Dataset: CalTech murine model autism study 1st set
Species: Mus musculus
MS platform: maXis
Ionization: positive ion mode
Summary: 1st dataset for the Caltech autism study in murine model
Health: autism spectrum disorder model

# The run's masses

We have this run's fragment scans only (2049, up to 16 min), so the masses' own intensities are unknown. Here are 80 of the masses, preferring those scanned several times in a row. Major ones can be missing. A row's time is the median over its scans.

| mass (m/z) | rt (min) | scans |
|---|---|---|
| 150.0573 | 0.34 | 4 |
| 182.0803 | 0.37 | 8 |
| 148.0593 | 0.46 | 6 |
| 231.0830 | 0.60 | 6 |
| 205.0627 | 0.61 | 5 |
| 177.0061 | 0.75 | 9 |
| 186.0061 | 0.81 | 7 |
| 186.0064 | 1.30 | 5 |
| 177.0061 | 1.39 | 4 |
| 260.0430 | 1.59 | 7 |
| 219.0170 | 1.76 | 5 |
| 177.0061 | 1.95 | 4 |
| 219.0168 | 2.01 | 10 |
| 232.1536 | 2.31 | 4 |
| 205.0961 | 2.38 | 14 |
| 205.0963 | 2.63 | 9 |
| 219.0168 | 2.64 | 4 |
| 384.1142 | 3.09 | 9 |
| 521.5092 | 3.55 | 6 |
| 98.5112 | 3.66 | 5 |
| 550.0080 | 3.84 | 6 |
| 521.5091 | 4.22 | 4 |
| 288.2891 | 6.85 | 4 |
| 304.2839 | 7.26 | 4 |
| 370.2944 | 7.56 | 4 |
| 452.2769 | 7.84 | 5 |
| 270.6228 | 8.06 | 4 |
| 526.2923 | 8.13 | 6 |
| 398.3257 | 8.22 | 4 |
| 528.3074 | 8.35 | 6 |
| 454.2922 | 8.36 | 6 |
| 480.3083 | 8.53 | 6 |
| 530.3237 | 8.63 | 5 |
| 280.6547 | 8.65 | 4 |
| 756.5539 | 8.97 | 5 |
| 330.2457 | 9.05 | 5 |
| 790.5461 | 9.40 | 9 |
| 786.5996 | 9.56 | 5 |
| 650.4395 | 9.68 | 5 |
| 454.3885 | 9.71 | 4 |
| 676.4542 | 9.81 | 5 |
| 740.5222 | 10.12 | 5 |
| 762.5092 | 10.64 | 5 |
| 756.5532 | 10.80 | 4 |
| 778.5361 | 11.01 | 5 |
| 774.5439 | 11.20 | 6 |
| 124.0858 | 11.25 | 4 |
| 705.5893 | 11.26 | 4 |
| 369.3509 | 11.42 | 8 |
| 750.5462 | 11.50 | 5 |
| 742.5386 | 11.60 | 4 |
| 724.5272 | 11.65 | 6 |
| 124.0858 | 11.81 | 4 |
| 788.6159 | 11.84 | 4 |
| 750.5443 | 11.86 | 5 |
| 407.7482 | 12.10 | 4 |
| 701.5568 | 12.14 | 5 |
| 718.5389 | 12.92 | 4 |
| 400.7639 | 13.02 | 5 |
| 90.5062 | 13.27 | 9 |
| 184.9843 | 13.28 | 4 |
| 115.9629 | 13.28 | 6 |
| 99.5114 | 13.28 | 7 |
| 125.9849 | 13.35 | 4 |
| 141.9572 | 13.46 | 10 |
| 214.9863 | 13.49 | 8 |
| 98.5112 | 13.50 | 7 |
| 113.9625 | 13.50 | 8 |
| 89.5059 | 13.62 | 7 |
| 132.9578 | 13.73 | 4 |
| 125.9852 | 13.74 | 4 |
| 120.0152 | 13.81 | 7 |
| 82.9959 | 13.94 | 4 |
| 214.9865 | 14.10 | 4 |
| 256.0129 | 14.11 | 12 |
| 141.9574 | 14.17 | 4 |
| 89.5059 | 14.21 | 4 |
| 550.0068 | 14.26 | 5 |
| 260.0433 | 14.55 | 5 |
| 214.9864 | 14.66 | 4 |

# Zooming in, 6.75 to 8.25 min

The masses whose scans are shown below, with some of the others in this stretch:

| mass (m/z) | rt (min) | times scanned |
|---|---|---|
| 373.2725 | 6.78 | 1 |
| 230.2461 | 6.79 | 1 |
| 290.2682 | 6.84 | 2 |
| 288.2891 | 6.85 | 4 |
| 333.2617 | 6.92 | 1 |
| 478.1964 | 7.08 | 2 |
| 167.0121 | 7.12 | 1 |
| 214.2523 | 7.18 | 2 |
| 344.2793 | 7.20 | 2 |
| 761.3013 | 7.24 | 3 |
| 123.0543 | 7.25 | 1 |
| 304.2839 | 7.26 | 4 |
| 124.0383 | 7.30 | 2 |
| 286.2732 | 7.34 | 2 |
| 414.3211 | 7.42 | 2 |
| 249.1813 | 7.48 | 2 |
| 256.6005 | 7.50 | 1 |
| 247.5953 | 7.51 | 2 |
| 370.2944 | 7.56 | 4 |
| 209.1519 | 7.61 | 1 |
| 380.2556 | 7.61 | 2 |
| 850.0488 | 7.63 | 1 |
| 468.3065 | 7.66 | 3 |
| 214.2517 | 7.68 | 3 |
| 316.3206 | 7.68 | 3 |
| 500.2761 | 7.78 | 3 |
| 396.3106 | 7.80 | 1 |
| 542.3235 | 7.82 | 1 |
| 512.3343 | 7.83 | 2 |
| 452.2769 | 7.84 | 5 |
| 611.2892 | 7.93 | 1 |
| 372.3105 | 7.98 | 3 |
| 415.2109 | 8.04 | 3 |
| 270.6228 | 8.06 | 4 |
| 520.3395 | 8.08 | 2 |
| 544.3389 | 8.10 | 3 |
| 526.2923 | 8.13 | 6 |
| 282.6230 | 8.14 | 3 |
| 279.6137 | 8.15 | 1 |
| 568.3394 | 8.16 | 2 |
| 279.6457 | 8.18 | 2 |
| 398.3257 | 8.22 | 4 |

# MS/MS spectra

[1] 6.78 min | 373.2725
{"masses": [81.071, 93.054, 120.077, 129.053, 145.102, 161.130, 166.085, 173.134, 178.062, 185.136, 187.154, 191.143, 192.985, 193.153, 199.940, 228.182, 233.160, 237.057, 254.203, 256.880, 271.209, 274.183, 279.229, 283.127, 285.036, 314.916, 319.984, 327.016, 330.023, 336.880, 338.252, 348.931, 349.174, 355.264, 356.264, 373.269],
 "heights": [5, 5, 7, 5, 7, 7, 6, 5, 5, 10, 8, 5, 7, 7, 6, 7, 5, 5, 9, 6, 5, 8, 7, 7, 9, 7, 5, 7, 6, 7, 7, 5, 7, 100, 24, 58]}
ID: Ion formula C24H37O3+; adduct and structure open.
Chance of each structure for C24H40O5 [M+H-2H2O]+: 10% cholic acid, CC(CCC(=O)O)C1CCC2C3C(O)CC4CC(O)CCC4(C)C3CC(O)C12C; 90% not listed
Peak formulas, by exact mass: 81.071 C6H9+; 93.054 C3H9O3+; 129.053 C6H9O3+; 191.143 C13H19O+ loss of C11H18O2; 279.229 C18H31O2+ loss of C6H6O; 355.264 C24H35O2+ loss of H2O; 373.269 precursor

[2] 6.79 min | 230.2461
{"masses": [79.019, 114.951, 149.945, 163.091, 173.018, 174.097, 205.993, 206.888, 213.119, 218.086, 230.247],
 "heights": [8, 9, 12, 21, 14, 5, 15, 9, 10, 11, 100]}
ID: Best ion formula, uncertain: C14H32NO+. This scan alone may not settle the call.

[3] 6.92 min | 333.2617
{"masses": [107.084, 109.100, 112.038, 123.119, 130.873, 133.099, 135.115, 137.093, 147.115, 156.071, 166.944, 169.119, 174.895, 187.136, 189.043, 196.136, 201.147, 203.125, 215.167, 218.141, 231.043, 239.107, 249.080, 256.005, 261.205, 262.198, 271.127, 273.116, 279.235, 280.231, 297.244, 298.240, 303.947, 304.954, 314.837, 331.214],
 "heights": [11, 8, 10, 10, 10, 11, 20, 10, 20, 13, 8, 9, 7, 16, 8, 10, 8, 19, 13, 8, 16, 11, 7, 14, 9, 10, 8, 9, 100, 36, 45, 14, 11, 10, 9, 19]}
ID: Best ion formula, uncertain: C18H37O5+. This scan alone may not settle the call. Some main peaks are unassigned, so the spectrum may be mixed.

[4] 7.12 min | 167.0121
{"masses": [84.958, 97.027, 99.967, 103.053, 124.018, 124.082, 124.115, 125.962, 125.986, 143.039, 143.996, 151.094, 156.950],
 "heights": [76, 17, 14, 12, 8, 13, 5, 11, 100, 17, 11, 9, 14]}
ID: Probably not a sample metabolite as such: calcium adduct ion, CaC5H7N2O2+.

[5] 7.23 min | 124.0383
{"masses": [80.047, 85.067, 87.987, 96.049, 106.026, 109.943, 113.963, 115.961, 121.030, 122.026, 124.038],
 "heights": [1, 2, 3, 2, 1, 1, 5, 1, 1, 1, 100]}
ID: Best ion formula, uncertain: C6H6NO2+. This scan alone may not settle the call.

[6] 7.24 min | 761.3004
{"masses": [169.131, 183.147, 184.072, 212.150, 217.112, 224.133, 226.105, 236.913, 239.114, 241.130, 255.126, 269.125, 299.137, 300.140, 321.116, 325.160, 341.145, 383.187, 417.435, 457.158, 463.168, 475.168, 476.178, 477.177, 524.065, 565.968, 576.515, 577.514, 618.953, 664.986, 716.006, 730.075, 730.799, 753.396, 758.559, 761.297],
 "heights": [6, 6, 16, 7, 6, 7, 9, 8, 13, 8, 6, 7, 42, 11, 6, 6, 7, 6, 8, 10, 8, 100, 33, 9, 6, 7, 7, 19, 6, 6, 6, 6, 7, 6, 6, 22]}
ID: Best ion formula, uncertain: C39H45N4O12+.
Chance of each structure for C39H44N4O12 [M+H]+: 20% Bilirubin glucuronide, C=CC1=C(C)C(=Cc2[nH]c(Cc3[nH]c(C=C4NC(=O)C(C)=C4C=C)c(C)c3CCC(=O)O)c(CCC(=O)OC3OC(C(=O)O)C(O)C(O)C3O)c2C)NC1=O; 8% C=CC1=C(C)C(=CC2=NC(Cc3[nH]c(C=C4NC(=O)C(C)=C4C=C)c(C)c3CCC(=O)OC3OC(C(=O)O)C(O)C(O)C3O)C(CCC(=O)O)=C2C)NC1=O; 7% mono(glucosyluronic acid)bilirubin, C=CC1=C(C)C(=Cc2[nH]c(Cc3[nH]c(C=C4NC(=O)C(C)=C4C=C)c(C)c3CCC(=O)OC3OC(C(=O)O)C(O)C(O)C3O)c(CCC(=O)O)c2C)NC1=O; 4% C=CC1=C(C)C(=Cc2[nH]c(Cc3[nH]c(C=C4NC(=O)C(C)=C4C=C)c(C)c3CCC(=O)O)c(CCC(=O)OC3C(O)OC(C(=O)O)C(O)C3O)c2C)NC1=O; 61% not listed
Peak formulas, by exact mass: 183.147 C10H19N2O+; 184.072 C7H10N3O3+; 299.137 C17H19N2O3+; 325.160 C12H25N2O8+; 476.178 C26H26N3O6+; 761.297 precursor

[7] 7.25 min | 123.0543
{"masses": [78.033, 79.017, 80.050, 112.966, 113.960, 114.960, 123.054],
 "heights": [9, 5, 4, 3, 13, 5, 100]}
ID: Ion formula C6H7N2O+; adduct and structure open. This scan alone may not settle the call.

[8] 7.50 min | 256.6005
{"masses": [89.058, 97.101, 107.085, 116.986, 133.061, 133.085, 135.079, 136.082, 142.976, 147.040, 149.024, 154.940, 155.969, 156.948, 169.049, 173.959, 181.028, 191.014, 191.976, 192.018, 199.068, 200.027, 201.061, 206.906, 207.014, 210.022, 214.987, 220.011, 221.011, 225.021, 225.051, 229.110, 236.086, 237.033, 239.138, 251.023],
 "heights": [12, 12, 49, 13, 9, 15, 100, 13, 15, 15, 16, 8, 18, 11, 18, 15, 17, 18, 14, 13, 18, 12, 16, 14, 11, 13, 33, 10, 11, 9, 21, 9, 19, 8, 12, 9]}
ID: Formula: undetermined. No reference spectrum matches.

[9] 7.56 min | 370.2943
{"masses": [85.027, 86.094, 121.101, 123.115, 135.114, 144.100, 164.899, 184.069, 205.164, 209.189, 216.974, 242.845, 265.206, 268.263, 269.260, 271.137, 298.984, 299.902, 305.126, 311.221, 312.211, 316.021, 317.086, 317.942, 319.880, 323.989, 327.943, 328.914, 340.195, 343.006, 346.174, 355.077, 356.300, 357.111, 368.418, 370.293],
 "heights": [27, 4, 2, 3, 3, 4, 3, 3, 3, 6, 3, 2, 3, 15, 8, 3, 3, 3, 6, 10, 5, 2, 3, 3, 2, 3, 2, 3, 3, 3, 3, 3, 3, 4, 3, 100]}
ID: Level 3: CAR 14:1 | C21H39NO4 | [M+H]+. Double-bond position and branching are not determined.
Peak formulas, by exact mass: 85.027 C4H5O2+; 121.101 C9H13+; 144.100 C7H14NO2+; 209.189 C14H25O+ loss of C7H15NO3; 268.263 C17H34NO+ loss of C4H6O3; 311.221 C18H31O4+ loss of C3H9N; 370.293 precursor

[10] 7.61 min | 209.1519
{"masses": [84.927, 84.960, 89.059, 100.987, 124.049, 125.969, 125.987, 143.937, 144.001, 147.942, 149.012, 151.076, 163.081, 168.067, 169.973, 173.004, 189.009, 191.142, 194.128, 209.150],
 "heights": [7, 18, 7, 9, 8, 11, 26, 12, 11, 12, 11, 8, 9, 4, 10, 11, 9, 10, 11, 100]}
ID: Formula: undetermined. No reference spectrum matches.

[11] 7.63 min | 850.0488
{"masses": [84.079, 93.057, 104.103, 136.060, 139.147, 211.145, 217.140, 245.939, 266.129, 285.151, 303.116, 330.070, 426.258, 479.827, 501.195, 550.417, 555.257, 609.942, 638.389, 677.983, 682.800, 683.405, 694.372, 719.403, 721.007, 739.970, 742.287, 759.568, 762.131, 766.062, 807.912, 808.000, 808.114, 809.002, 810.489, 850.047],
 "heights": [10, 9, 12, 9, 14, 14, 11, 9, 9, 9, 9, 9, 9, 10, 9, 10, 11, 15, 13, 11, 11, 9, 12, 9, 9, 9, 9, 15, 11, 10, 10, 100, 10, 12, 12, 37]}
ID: Losses from the precursor: C3H6 to 808.000. Formula: undetermined. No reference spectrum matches.

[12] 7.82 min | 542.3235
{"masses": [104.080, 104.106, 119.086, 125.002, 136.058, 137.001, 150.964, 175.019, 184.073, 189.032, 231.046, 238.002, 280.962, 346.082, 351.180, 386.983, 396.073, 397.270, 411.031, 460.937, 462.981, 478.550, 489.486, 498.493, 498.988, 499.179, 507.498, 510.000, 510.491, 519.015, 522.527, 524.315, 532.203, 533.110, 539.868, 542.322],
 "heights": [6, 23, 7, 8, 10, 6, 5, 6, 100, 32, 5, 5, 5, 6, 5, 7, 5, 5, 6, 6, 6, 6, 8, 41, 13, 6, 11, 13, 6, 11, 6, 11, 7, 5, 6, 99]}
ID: LPC 20:5, C28H48NO7P, [M+H]+; lysophosphatidylcholine by its class-specific fragments. The chain is known only by its carbons and double bonds.
Peak formulas, by exact mass: 104.106 C5H14NO+; 119.086 C9H11+; 137.001 C3H6O4P+; 184.073 C5H15NO4P+; 524.315 C28H47NO6P+ loss of H2O; 542.322 precursor

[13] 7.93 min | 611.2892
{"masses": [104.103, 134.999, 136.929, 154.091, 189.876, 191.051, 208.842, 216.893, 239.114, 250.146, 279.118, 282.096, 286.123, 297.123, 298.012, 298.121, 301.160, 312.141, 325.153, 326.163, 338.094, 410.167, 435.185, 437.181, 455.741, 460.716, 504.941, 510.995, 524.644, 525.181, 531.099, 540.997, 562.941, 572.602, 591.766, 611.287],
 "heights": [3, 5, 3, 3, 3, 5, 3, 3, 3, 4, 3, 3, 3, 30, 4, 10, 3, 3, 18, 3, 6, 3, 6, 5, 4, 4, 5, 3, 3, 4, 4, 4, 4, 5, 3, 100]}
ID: Best ion formula, uncertain: C35H39N4O6+. This scan alone may not settle the call.
Peak formulas, by exact mass: 239.114 C10H15N4O3+; 250.146 C17H18N2+•; 282.096 C13H16NO6+; 286.123 C20H16NO+; 297.123 C17H17N2O3+; 298.121 C21H16NO+; 301.160 C22H21O+; 325.153 C19H21N2O3+; 326.163 C22H20N3+; 338.094 C23H14O3+•; 410.167 C22H24N3O5+; 435.185 C32H23N2+; 437.181 C23H25N4O5+ loss of C12H14O; 611.287 precursor

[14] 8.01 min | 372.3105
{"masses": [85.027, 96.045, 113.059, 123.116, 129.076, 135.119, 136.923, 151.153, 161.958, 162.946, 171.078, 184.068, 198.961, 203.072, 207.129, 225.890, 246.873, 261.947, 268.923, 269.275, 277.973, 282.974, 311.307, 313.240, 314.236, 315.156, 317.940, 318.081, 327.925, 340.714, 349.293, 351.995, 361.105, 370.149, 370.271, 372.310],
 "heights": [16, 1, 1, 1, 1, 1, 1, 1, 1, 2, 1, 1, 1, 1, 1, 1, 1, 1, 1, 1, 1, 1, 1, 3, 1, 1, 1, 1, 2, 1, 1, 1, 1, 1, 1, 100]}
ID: Ion formula C21H42NO4+; adduct and structure open. Likely class: Fatty Acyls.
Peak formulas, by exact mass: 85.027 C4H5O2+; 96.045 C5H6NO+; 113.059 C6H9O2+; 123.116 C9H15+; 372.310 precursor

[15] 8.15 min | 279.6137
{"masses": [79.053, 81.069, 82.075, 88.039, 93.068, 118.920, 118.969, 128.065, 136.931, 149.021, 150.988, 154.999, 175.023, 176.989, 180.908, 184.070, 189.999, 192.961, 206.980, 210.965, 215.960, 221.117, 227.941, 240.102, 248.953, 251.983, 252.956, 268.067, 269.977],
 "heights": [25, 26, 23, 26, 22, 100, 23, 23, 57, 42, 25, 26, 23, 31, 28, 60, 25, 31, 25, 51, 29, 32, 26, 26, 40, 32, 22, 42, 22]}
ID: Formula: undetermined. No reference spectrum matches.

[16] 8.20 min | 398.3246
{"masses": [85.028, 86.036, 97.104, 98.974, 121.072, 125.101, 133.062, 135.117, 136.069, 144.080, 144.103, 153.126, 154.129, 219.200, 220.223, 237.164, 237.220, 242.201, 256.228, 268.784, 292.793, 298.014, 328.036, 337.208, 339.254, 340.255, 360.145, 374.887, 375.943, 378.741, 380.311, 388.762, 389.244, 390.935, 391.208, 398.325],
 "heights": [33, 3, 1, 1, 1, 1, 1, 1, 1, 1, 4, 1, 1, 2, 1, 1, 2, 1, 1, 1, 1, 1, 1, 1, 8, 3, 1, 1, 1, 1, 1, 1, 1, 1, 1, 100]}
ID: Ion formula C23H44NO4+; adduct and structure open. Likely class: Fatty Acyls.
Peak formulas, by exact mass: 85.028 C4H5O2+; 144.080 C10H10N+; 237.220 C16H29O+ loss of C7H15NO3; 339.254 C20H35O4+ loss of C3H9N; 398.325 precursor

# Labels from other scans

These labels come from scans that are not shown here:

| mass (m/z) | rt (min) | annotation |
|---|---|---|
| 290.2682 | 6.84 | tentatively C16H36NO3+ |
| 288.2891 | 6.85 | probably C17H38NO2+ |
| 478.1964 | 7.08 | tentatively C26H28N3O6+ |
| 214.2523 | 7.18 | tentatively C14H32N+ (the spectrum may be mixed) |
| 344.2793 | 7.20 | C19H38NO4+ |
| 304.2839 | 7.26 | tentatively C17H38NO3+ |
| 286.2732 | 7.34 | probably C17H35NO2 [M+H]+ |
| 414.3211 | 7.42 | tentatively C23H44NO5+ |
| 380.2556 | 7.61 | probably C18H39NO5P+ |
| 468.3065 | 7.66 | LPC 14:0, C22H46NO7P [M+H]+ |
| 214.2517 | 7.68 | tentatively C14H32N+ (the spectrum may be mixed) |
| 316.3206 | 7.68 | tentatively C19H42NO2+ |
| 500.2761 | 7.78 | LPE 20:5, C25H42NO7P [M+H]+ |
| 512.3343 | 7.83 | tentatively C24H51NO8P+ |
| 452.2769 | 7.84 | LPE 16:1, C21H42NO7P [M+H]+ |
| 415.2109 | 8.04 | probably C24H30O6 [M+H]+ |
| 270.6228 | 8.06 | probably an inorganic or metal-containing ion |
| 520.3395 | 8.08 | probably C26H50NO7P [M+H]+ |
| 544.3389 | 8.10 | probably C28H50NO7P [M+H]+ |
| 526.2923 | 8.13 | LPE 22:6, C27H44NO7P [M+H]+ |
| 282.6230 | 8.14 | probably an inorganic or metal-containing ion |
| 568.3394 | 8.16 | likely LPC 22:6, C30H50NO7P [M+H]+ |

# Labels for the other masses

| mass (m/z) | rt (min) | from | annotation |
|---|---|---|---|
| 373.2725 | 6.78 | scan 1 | C24H37O3+ |
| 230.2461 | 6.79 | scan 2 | tentatively C14H32NO+ |
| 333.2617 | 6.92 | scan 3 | tentatively C18H37O5+ (the spectrum may be mixed) |
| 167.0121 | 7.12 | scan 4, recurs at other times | probably a calcium adduct ion (perhaps background, or a peak's tail) |
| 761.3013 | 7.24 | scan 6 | tentatively C39H45N4O12+ |
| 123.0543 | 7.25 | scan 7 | probably C6H7N2O+ |
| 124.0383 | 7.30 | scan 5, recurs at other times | tentatively C6H6NO2+ (perhaps background, or a peak's tail) |
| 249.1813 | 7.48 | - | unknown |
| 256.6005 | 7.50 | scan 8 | unknown |
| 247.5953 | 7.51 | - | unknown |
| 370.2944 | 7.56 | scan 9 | CAR 14:1, C21H39NO4 [M+H]+ |
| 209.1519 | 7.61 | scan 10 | unknown |
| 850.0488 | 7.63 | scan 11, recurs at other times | unknown (perhaps background, or a peak's tail) |
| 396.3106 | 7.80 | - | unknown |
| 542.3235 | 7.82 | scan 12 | LPC 20:5, C28H48NO7P [M+H]+ |
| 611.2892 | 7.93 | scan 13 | tentatively C35H39N4O6+ |
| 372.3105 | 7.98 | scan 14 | C21H42NO4+ |
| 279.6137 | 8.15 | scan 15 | unknown |
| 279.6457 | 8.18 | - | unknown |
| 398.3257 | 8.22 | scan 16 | C23H44NO4+ |